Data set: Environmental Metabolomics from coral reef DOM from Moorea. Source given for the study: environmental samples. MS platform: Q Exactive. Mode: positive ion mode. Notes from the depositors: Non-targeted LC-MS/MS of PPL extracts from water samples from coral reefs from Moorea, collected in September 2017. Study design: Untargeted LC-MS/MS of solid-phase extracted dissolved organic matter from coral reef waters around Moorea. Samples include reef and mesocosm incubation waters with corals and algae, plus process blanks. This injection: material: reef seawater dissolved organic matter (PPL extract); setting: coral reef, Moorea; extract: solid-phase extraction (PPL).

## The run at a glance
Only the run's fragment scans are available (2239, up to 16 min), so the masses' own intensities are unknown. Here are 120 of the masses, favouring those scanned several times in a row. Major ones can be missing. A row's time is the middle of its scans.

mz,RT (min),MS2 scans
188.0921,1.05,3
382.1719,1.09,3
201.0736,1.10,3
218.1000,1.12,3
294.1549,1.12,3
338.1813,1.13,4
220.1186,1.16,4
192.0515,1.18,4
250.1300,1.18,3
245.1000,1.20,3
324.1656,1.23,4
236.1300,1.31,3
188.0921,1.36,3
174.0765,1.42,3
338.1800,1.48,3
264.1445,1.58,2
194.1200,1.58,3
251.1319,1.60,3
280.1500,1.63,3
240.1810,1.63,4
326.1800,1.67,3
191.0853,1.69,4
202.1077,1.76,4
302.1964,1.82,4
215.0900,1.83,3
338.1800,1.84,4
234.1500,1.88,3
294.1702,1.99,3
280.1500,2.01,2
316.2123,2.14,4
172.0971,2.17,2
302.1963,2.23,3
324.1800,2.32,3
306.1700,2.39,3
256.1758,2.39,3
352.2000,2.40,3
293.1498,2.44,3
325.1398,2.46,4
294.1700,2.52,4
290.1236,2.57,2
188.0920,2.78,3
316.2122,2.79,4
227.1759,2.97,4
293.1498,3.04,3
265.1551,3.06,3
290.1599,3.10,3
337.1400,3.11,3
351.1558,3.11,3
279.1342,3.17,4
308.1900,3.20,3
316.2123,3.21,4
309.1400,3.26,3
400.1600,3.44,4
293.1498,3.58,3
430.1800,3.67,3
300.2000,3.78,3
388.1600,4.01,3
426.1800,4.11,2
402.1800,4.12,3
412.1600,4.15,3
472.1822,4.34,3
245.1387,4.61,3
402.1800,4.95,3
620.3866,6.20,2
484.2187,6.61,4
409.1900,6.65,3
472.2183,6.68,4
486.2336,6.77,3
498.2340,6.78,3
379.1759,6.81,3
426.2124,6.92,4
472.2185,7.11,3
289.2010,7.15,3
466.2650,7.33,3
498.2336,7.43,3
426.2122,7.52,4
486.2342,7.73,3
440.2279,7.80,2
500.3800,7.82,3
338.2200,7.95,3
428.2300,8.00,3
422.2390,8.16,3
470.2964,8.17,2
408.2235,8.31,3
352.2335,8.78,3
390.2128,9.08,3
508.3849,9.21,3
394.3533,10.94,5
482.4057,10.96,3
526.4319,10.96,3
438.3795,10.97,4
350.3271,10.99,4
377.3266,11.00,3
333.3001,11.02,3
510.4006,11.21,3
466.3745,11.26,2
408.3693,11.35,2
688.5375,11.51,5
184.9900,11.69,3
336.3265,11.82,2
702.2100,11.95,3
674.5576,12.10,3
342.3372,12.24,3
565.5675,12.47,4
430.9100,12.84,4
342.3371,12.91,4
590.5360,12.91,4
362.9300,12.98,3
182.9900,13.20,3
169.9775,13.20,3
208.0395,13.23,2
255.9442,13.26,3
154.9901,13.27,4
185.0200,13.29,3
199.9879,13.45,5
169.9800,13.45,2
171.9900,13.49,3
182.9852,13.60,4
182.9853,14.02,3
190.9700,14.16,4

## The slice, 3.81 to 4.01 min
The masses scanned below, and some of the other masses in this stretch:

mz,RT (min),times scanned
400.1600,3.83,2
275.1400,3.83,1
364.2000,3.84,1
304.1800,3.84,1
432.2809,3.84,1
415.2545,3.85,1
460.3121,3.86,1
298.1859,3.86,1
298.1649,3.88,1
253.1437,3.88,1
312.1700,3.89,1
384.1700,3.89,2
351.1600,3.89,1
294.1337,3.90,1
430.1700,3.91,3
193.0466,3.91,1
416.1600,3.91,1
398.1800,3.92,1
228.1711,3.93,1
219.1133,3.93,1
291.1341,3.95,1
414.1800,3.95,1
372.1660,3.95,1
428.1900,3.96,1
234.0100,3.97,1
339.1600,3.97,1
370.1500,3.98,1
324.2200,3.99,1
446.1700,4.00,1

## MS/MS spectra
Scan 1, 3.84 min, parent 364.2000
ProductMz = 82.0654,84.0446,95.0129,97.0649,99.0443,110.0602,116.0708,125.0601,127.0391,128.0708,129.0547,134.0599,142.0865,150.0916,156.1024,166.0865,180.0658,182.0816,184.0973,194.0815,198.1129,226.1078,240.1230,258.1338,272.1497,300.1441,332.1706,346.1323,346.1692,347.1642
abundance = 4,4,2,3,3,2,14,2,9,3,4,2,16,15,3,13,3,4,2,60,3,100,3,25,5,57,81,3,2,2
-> Low-mass fragments fit 150.0916 C9H12NO+, 142.0865 C7H12NO2+, 127.0391 C6H7O3+, 116.0708 C5H10NO2+.

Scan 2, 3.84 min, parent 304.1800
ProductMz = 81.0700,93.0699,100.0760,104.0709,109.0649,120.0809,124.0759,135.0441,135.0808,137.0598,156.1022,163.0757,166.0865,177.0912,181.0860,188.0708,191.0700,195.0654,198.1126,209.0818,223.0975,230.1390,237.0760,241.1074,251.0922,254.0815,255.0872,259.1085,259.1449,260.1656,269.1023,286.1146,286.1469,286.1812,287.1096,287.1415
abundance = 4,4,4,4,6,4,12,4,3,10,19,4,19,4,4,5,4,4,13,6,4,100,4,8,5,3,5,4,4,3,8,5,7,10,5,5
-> Low-mass fragments fit 156.1022 C8H14NO2+, 124.0759 C7H10NO+, 109.0649 C7H9O+.

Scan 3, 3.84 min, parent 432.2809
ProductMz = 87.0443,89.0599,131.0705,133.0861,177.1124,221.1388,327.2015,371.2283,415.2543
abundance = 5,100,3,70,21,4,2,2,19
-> Likely Nonaethylene glycol, OCCOCCOCCOCCOCCOCCOCCOCCOCCO (C18H38O10, [M+NH4]+). (p = 0.88). Likely class: Organooxygen compounds.
Fragment ions: 87.0443 = C4H7O2+ | 89.0599 = C4H9O2+ | 133.0861 = C6H13O3+ | 177.1124 = C8H17O4+ | 415.2543 = C18H39O10+ (NH3 lost)
Ranked candidates for C18H38O10 [M+NH4]+: 0.88 Nonaethylene glycol, OCCOCCOCCOCCOCCOCCOCCOCCOCCO | 0.12 other

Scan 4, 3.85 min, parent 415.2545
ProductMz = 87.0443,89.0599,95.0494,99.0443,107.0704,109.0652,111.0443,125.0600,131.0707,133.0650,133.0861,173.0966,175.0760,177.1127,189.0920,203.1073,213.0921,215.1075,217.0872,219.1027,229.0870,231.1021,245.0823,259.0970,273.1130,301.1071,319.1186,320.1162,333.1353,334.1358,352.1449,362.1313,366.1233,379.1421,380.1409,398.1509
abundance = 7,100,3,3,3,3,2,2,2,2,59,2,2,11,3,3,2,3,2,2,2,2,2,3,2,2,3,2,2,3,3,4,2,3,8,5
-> Comes out with scan 3, and the two masses fit one molecule, C18H38O10, as [M+NH4]+ there and [M+H]+ here. Likely Nonaethylene glycol, OCCOCCOCCOCCOCCOCCOCCOCCOCCO (C18H38O10, [M+H]+). (p = 0.88). Likely class: Organooxygen compounds.
Fragment ions: 87.0443 = C4H7O2+ | 89.0599 = C4H9O2+ | 133.0861 = C6H13O3+ | 177.1127 = C8H17O4+
Ranked candidates for C18H38O10 [M+H]+: 0.88 Nonaethylene glycol, OCCOCCOCCOCCOCCOCCOCCOCCOCCO | 0.12 other

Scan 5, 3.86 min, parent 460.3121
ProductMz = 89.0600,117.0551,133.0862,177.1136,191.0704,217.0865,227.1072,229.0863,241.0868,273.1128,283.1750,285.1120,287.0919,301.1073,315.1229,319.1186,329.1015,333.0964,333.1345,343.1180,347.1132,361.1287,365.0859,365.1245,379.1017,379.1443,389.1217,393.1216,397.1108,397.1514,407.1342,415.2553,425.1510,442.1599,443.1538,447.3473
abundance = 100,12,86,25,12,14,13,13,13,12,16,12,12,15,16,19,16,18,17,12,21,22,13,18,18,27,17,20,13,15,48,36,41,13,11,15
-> Ion formula probably C20H46NO10+. A better scan would help confirm this. Much of the strong signal is not assigned to this ion.

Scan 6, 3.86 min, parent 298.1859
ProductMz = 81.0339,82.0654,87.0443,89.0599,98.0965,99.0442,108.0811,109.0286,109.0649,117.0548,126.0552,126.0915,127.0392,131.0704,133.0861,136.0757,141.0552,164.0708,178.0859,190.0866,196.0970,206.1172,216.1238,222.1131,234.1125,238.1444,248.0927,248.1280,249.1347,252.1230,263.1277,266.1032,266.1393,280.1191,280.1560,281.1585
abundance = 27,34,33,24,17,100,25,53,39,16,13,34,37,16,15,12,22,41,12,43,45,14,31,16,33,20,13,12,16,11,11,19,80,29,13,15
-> Ion formula probably C12H28NO7+. (p = 0.52).
Fragment ions: 81.0339 = C5H5O+ | 87.0443 = C4H7O2+ | 89.0599 = C4H9O2+ | 99.0442 = C5H7O2+ | 109.0286 = C6H5O2+ | 109.0649 = C7H9O+ | 117.0548 = C5H9O3+ | 127.0392 = C6H7O3+ | 131.0704 = C6H11O3+ | 133.0861 = C6H13O3+ (C6H15NO4 lost) | 141.0552 = C7H9O3+ | 196.0970 = C10H14NO3+ | 216.1238 = C10H18NO4+

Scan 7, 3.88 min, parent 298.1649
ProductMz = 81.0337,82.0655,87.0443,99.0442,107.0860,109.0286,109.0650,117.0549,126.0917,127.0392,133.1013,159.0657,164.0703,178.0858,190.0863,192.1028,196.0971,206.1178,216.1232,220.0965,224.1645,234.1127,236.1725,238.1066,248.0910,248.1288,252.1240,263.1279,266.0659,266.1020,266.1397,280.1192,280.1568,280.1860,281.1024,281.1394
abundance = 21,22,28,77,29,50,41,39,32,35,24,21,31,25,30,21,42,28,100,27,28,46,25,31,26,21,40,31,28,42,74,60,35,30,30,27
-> Tentative formulas, best first: C15H24NO5+ 0.85. Assuming C15H24NO5+: assigned product ions: 281.1394 C15H21O5+, 266.1397 C14H20NO4+, 263.1279 C15H19O4+, 252.1240 C13H18NO4+, 248.1288 C14H18NO3+, 234.1127 C13H16NO3+, 224.1645 C13H22NO2+, 220.0965 C12H14NO3+, 216.1232 C10H18NO4+, 206.1178 C12H16NO2+, 196.0971 C10H14NO3+, 192.1028 C11H14NO2+, 178.0858 C10H12NO2+, 164.0703 C9H10NO2+, 159.0657 C7H11O4+, 133.1013 C10H13+, 127.0392 C6H7O3+, 126.0917 C7H12NO+, 117.0549 C5H9O3+, 109.0650 C7H9O+, 109.0286 C6H5O2+, 107.0860 C8H11+, 99.0442 C5H7O2+, 87.0443 C4H7O2+, 82.0655 C5H8N+, 81.0337 C5H5O+. Precursor loses CH4O to 266.1397, H2O + NH3 to 263.1279, C2H6O to 252.1240, C2H2O3 to 224.1645.

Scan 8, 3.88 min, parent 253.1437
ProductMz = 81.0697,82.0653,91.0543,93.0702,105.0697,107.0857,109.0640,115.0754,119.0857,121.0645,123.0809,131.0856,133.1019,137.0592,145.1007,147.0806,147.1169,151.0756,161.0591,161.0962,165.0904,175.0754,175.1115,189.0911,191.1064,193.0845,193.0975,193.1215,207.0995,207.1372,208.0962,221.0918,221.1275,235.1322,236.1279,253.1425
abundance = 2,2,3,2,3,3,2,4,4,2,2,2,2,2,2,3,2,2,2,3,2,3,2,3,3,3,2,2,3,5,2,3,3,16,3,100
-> Composition C14H21O4+; not identified further. (p = 1.00).
Fragment ions: 81.0697 = C6H9+ (C8H12O4 lost) | 91.0543 = C7H7+ (C7H14O4 lost) | 93.0702 = C7H9+ (C7H12O4 lost) | 105.0697 = C8H9+ (C6H12O4 lost) | 107.0857 = C8H11+ (C6H10O4 lost) | 109.0640 = C7H9O+ (C7H12O3 lost) | 115.0754 = C6H11O2+ (C8H10O2 lost) | 119.0857 = C9H11+ (C5H10O4 lost) | 121.0645 = C8H9O+ (C6H12O3 lost) | 123.0809 = C8H11O+ (C6H10O3 lost) | 131.0856 = C10H11+ (C4H10O4 lost) | 133.1019 = C10H13+ (C4H8O4 lost) | 137.0592 = C8H9O2+ (C6H12O2 lost) | 145.1007 = C11H13+ (C3H8O4 lost) | 147.0806 = C10H11O+ (C4H10O3 lost) | 147.1169 = C11H15+ (C3H6O4 lost) | 151.0756 = C9H11O2+ (C5H10O2 lost) | 161.0962 = C11H13O+ (C3H8O3 lost) | 165.0904 = C10H13O2+ (C4H8O2 lost) | 175.0754 = C11H11O2+ | 175.1115 = C12H15O+ (C2H6O3 lost) | 189.0911 = C12H13O2+ | 191.1064 = C12H15O2+ (C2H6O2 lost) | 207.1372 = C13H19O2+ (CH2O2 lost) | 253.1425 = C14H21O4+ precursor

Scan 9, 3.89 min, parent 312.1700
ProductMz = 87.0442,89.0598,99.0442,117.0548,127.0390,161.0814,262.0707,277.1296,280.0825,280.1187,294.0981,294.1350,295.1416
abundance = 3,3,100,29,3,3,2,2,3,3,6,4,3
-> Tentative formulas, best first: C18H22N3O2+ 0.12. Low-mass fragments fit 117.0548 C5H9O3+, 99.0442 C5H7O2+.

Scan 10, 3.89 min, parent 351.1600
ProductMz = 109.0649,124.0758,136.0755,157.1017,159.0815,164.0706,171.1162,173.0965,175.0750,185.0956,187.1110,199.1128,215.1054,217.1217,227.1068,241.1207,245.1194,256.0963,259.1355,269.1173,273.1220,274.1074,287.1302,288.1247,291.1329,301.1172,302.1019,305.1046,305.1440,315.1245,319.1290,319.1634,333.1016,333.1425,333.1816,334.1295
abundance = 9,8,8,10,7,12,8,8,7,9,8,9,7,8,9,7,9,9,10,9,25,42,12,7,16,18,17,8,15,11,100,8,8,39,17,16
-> Low-mass fragments fit 157.1017 C12H13+, 136.0755 C8H10NO+, 124.0758 C7H10NO+, 109.0649 C7H9O+.

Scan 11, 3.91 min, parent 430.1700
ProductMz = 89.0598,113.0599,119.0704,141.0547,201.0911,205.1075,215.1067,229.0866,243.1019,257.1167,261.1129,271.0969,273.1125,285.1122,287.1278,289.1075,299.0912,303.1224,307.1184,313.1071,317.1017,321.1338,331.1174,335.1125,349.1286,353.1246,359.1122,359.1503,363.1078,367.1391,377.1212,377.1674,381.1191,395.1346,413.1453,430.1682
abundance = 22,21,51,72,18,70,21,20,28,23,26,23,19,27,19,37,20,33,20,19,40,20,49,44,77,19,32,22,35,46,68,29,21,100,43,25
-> Ion formula probably C19H28NO10+. (p = 0.76).
Fragment ions: 89.0598 = C4H9O2+ | 113.0599 = C6H9O2+ | 119.0704 = C5H11O3+ | 141.0547 = C7H9O3+ | 201.0911 = C13H13O2+ | 205.1075 = C9H17O5+ | 215.1067 = C14H15O2+ | 229.0866 = C14H13O3+ | 257.1167 = C16H17O3+ | 261.1129 = C15H17O4+ (C4H11NO6 lost) | 271.0969 = C16H15O4+ | 273.1125 = C16H17O4+ | 285.1122 = C17H17O4+ | 287.1278 = C17H19O4+ | 289.1075 = C16H17O5+ | 299.0912 = C17H15O5+ | 303.1224 = C17H19O5+ | 307.1184 = C16H19O6+ (C3H9NO4 lost) | 313.1071 = C18H17O5+ | 317.1017 = C17H17O6+ | 321.1338 = C17H21O6+ (C2H7NO4 lost) | 331.1174 = C18H19O6+ | 335.1125 = C17H19O7+ | 349.1286 = C18H21O7+ | 353.1246 = C17H21O8+ (C2H7NO2 lost) | 359.1122 = C19H19O7+ | 363.1078 = C18H19O8+ | 367.1391 = C18H23O8+ (CH5NO2 lost) | 377.1674 = C16H27NO9+• | 381.1191 = C18H21O9+ | 395.1346 = C19H23O9+ (H2O + NH3 lost) | 413.1453 = C19H25O10+ (NH3 lost) | 430.1682 = C19H28NO10+ precursor

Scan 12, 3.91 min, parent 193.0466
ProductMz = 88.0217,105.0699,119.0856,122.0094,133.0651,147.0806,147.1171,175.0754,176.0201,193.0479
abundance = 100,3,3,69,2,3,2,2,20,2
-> Likely (3-amino-3-oxopropyl) N,N-dimethylcarbamodithioate, CN(C)C(=S)SCCC(N)=O (C6H12N2OS2, [M+H]+). (p = 0.71).
Fragment ions: 88.0217 = C3H6NS+ (C3H7NOS lost) | 122.0094 = C3H8NS2+ (C3H5NO lost) | 176.0201 = C6H10NOS2+ (NH3 lost) | 193.0479 = C6H13N2OS2+ precursor
Ranked candidates for C6H12N2OS2 [M+H]+: 0.71 (3-amino-3-oxopropyl) N,N-dimethylcarbamodithioate, CN(C)C(=S)SCCC(N)=O | 0.29 other

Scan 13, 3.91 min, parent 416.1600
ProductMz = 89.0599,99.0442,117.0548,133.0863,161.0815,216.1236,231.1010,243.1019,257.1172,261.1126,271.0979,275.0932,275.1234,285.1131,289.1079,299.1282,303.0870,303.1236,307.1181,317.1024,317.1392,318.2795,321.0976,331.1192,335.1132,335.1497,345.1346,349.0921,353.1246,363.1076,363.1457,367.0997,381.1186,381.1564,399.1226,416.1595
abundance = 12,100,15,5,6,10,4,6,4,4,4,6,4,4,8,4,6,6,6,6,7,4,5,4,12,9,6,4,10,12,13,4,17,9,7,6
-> Low-mass fragments fit 133.0863 C6H13O3+, 117.0548 C5H9O3+, 99.0442 C5H7O2+, 89.0599 C4H9O2+.

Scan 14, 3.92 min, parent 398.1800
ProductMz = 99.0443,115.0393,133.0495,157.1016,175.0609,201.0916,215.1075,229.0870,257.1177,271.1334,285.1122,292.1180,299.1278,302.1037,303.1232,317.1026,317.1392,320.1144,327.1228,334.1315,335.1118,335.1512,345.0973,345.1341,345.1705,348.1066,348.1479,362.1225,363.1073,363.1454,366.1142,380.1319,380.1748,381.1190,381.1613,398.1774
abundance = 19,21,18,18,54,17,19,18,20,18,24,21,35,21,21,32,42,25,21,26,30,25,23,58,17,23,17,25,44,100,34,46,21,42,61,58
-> Low-mass fragments fit 157.1016 C12H13+, 115.0393 C5H7O3+, 99.0443 C5H7O2+.

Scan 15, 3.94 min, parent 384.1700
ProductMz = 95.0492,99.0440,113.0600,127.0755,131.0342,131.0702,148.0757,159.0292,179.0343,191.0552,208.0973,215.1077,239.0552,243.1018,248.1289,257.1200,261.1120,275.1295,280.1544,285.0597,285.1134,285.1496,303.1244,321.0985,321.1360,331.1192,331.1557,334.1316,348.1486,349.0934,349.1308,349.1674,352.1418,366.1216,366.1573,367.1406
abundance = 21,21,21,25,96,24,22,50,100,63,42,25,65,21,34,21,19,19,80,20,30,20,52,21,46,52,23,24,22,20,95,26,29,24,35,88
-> Precursor loses 2 H2O to 348.1486. Low-mass fragments fit 159.0292 C6H7O5+, 131.0702 C6H11O3+, 131.0342 C5H7O4+, 127.0755 C7H11O2+, 113.0600 C6H9O2+, 99.0440 C5H7O2+, 95.0492 C6H7O+.

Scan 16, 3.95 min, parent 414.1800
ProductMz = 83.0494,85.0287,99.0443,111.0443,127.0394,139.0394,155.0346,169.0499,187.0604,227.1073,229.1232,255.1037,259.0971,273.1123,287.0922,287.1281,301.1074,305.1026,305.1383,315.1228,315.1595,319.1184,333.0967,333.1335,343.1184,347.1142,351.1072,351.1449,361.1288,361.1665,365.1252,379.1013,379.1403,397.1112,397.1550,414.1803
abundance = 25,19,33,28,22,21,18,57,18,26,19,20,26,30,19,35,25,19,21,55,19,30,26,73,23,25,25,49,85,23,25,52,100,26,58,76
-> Likely metal adduct ion. (p = 0.74)

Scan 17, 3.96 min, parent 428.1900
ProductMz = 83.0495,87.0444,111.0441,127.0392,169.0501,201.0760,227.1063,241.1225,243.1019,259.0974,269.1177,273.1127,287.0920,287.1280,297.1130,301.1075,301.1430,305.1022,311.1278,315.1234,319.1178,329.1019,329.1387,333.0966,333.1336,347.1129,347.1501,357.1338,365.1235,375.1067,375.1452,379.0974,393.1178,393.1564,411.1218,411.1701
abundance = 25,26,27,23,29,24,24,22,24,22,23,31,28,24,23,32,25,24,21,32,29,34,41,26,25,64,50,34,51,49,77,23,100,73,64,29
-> Ion C20H30NO9+, likely [M+NH4]+ of C20H26O9; structure open. (p = 0.97).
Fragment ions: 83.0495 = C5H7O+ | 87.0444 = C4H7O2+ | 111.0441 = C6H7O2+ | 127.0392 = C6H7O3+ | 169.0501 = C8H9O4+ | 201.0760 = C9H13O5+ | 227.1063 = C15H15O2+ | 269.1177 = C17H17O3+ | 287.1280 = C17H19O4+ | 297.1130 = C18H17O4+ | 301.1075 = C17H17O5+ | 301.1430 = C18H21O4+ | 311.1278 = C19H19O4+ | 315.1234 = C18H19O5+ | 319.1178 = C17H19O6+ | 329.1019 = C18H17O6+ | 329.1387 = C19H21O5+ | 333.0966 = C17H17O7+ | 333.1336 = C18H21O6+ | 347.1129 = C18H19O7+ | 347.1501 = C19H23O6+ | 357.1338 = C20H21O6+ | 365.1235 = C18H21O8+ | 375.1452 = C20H23O7+ (2 H2O + NH3 lost) | 393.1564 = C20H25O8+ (H2O + NH3 lost)

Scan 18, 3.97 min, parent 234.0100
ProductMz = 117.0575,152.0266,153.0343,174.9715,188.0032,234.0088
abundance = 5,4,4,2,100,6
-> Ion C9H10Cl2NO2+, likely [M+H]+ of C9H9Cl2NO2; structure open. (p = 0.88).
Fragment ions: 152.0266 = C8H7ClN+ (CH3ClO2 lost) | 188.0032 = C8H8Cl2N+ (CH2O2 lost) | 234.0088 = C9H10Cl2NO2+ precursor
Ranked candidates for C9H9Cl2NO2 [M+H]+: 0.16 2-amino-3-(2,4-dichlorophenyl)propanoic acid, NC(Cc1ccc(Cl)cc1Cl)C(=O)O | 0.11 2-amino-3-(3,4-dichlorophenyl)propanoic acid, NC(Cc1ccc(Cl)c(Cl)c1)C(=O)O | 0.03 2-(2,6-dichlorophenyl)-2-(methylamino)acetic acid, CNC(C(=O)O)c1c(Cl)cccc1Cl | 0.70 other

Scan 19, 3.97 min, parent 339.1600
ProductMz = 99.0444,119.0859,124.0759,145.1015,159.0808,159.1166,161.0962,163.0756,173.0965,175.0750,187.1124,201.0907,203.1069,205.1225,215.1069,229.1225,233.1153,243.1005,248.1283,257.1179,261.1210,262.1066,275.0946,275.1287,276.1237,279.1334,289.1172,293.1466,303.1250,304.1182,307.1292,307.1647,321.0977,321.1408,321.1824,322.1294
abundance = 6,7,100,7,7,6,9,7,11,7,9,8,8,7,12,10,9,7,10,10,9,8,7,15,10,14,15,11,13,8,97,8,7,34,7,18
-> Likely calcium adduct ion: CaC15H27N2O4+. (p = 0.55)

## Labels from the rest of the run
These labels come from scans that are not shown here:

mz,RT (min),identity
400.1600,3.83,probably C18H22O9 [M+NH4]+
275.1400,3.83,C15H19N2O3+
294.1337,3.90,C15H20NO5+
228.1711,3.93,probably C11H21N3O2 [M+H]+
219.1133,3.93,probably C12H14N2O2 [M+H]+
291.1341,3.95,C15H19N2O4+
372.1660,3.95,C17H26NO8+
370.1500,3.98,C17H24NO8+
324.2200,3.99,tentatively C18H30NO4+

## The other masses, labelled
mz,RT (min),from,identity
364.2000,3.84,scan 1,unassigned
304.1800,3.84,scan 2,unassigned
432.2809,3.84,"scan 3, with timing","probably [M+NH4]+ of the molecule that gives 415.2545 (likely Nonaethylene glycol), usually a lab contaminant"
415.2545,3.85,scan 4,"likely Nonaethylene glycol, C18H38O10 [M+H]+, usually a lab contaminant"
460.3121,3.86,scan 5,"tentatively C20H46NO10+ (the spectrum may be mixed), in a PEG-type series, so probably a contaminant"
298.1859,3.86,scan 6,"tentatively C12H28NO7+, in a PEG-type series, so probably a contaminant"
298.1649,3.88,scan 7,unassigned
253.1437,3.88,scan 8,C14H21O4+
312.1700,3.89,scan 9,unassigned
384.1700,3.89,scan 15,unassigned
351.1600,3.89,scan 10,unassigned
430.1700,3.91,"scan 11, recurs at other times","tentatively C19H28NO10+ (perhaps background, or a peak's tail)"
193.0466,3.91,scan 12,"likely (3-amino-3-oxopropyl) N,N-dimethylcarbamodithioate, C6H12N2OS2 [M+H]+, usually a lab contaminant"
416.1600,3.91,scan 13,unassigned
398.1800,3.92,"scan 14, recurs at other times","unassigned (perhaps background, or a peak's tail)"
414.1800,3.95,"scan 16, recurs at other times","probably a metal adduct ion (perhaps background, or a peak's tail)"
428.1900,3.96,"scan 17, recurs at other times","probably C20H26O9 [M+NH4]+ (perhaps background, or a peak's tail)"
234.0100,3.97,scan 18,probably C9H9Cl2NO2 [M+H]+
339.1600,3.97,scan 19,probably a calcium adduct ion
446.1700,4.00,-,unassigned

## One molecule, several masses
- At 3.85 min, 2 masses probably come from one molecule, likely Nonaethylene glycol (C18H38O10), usually a lab contaminant: 415.2545 [M+H]+ and 432.2809 [M+NH4]+.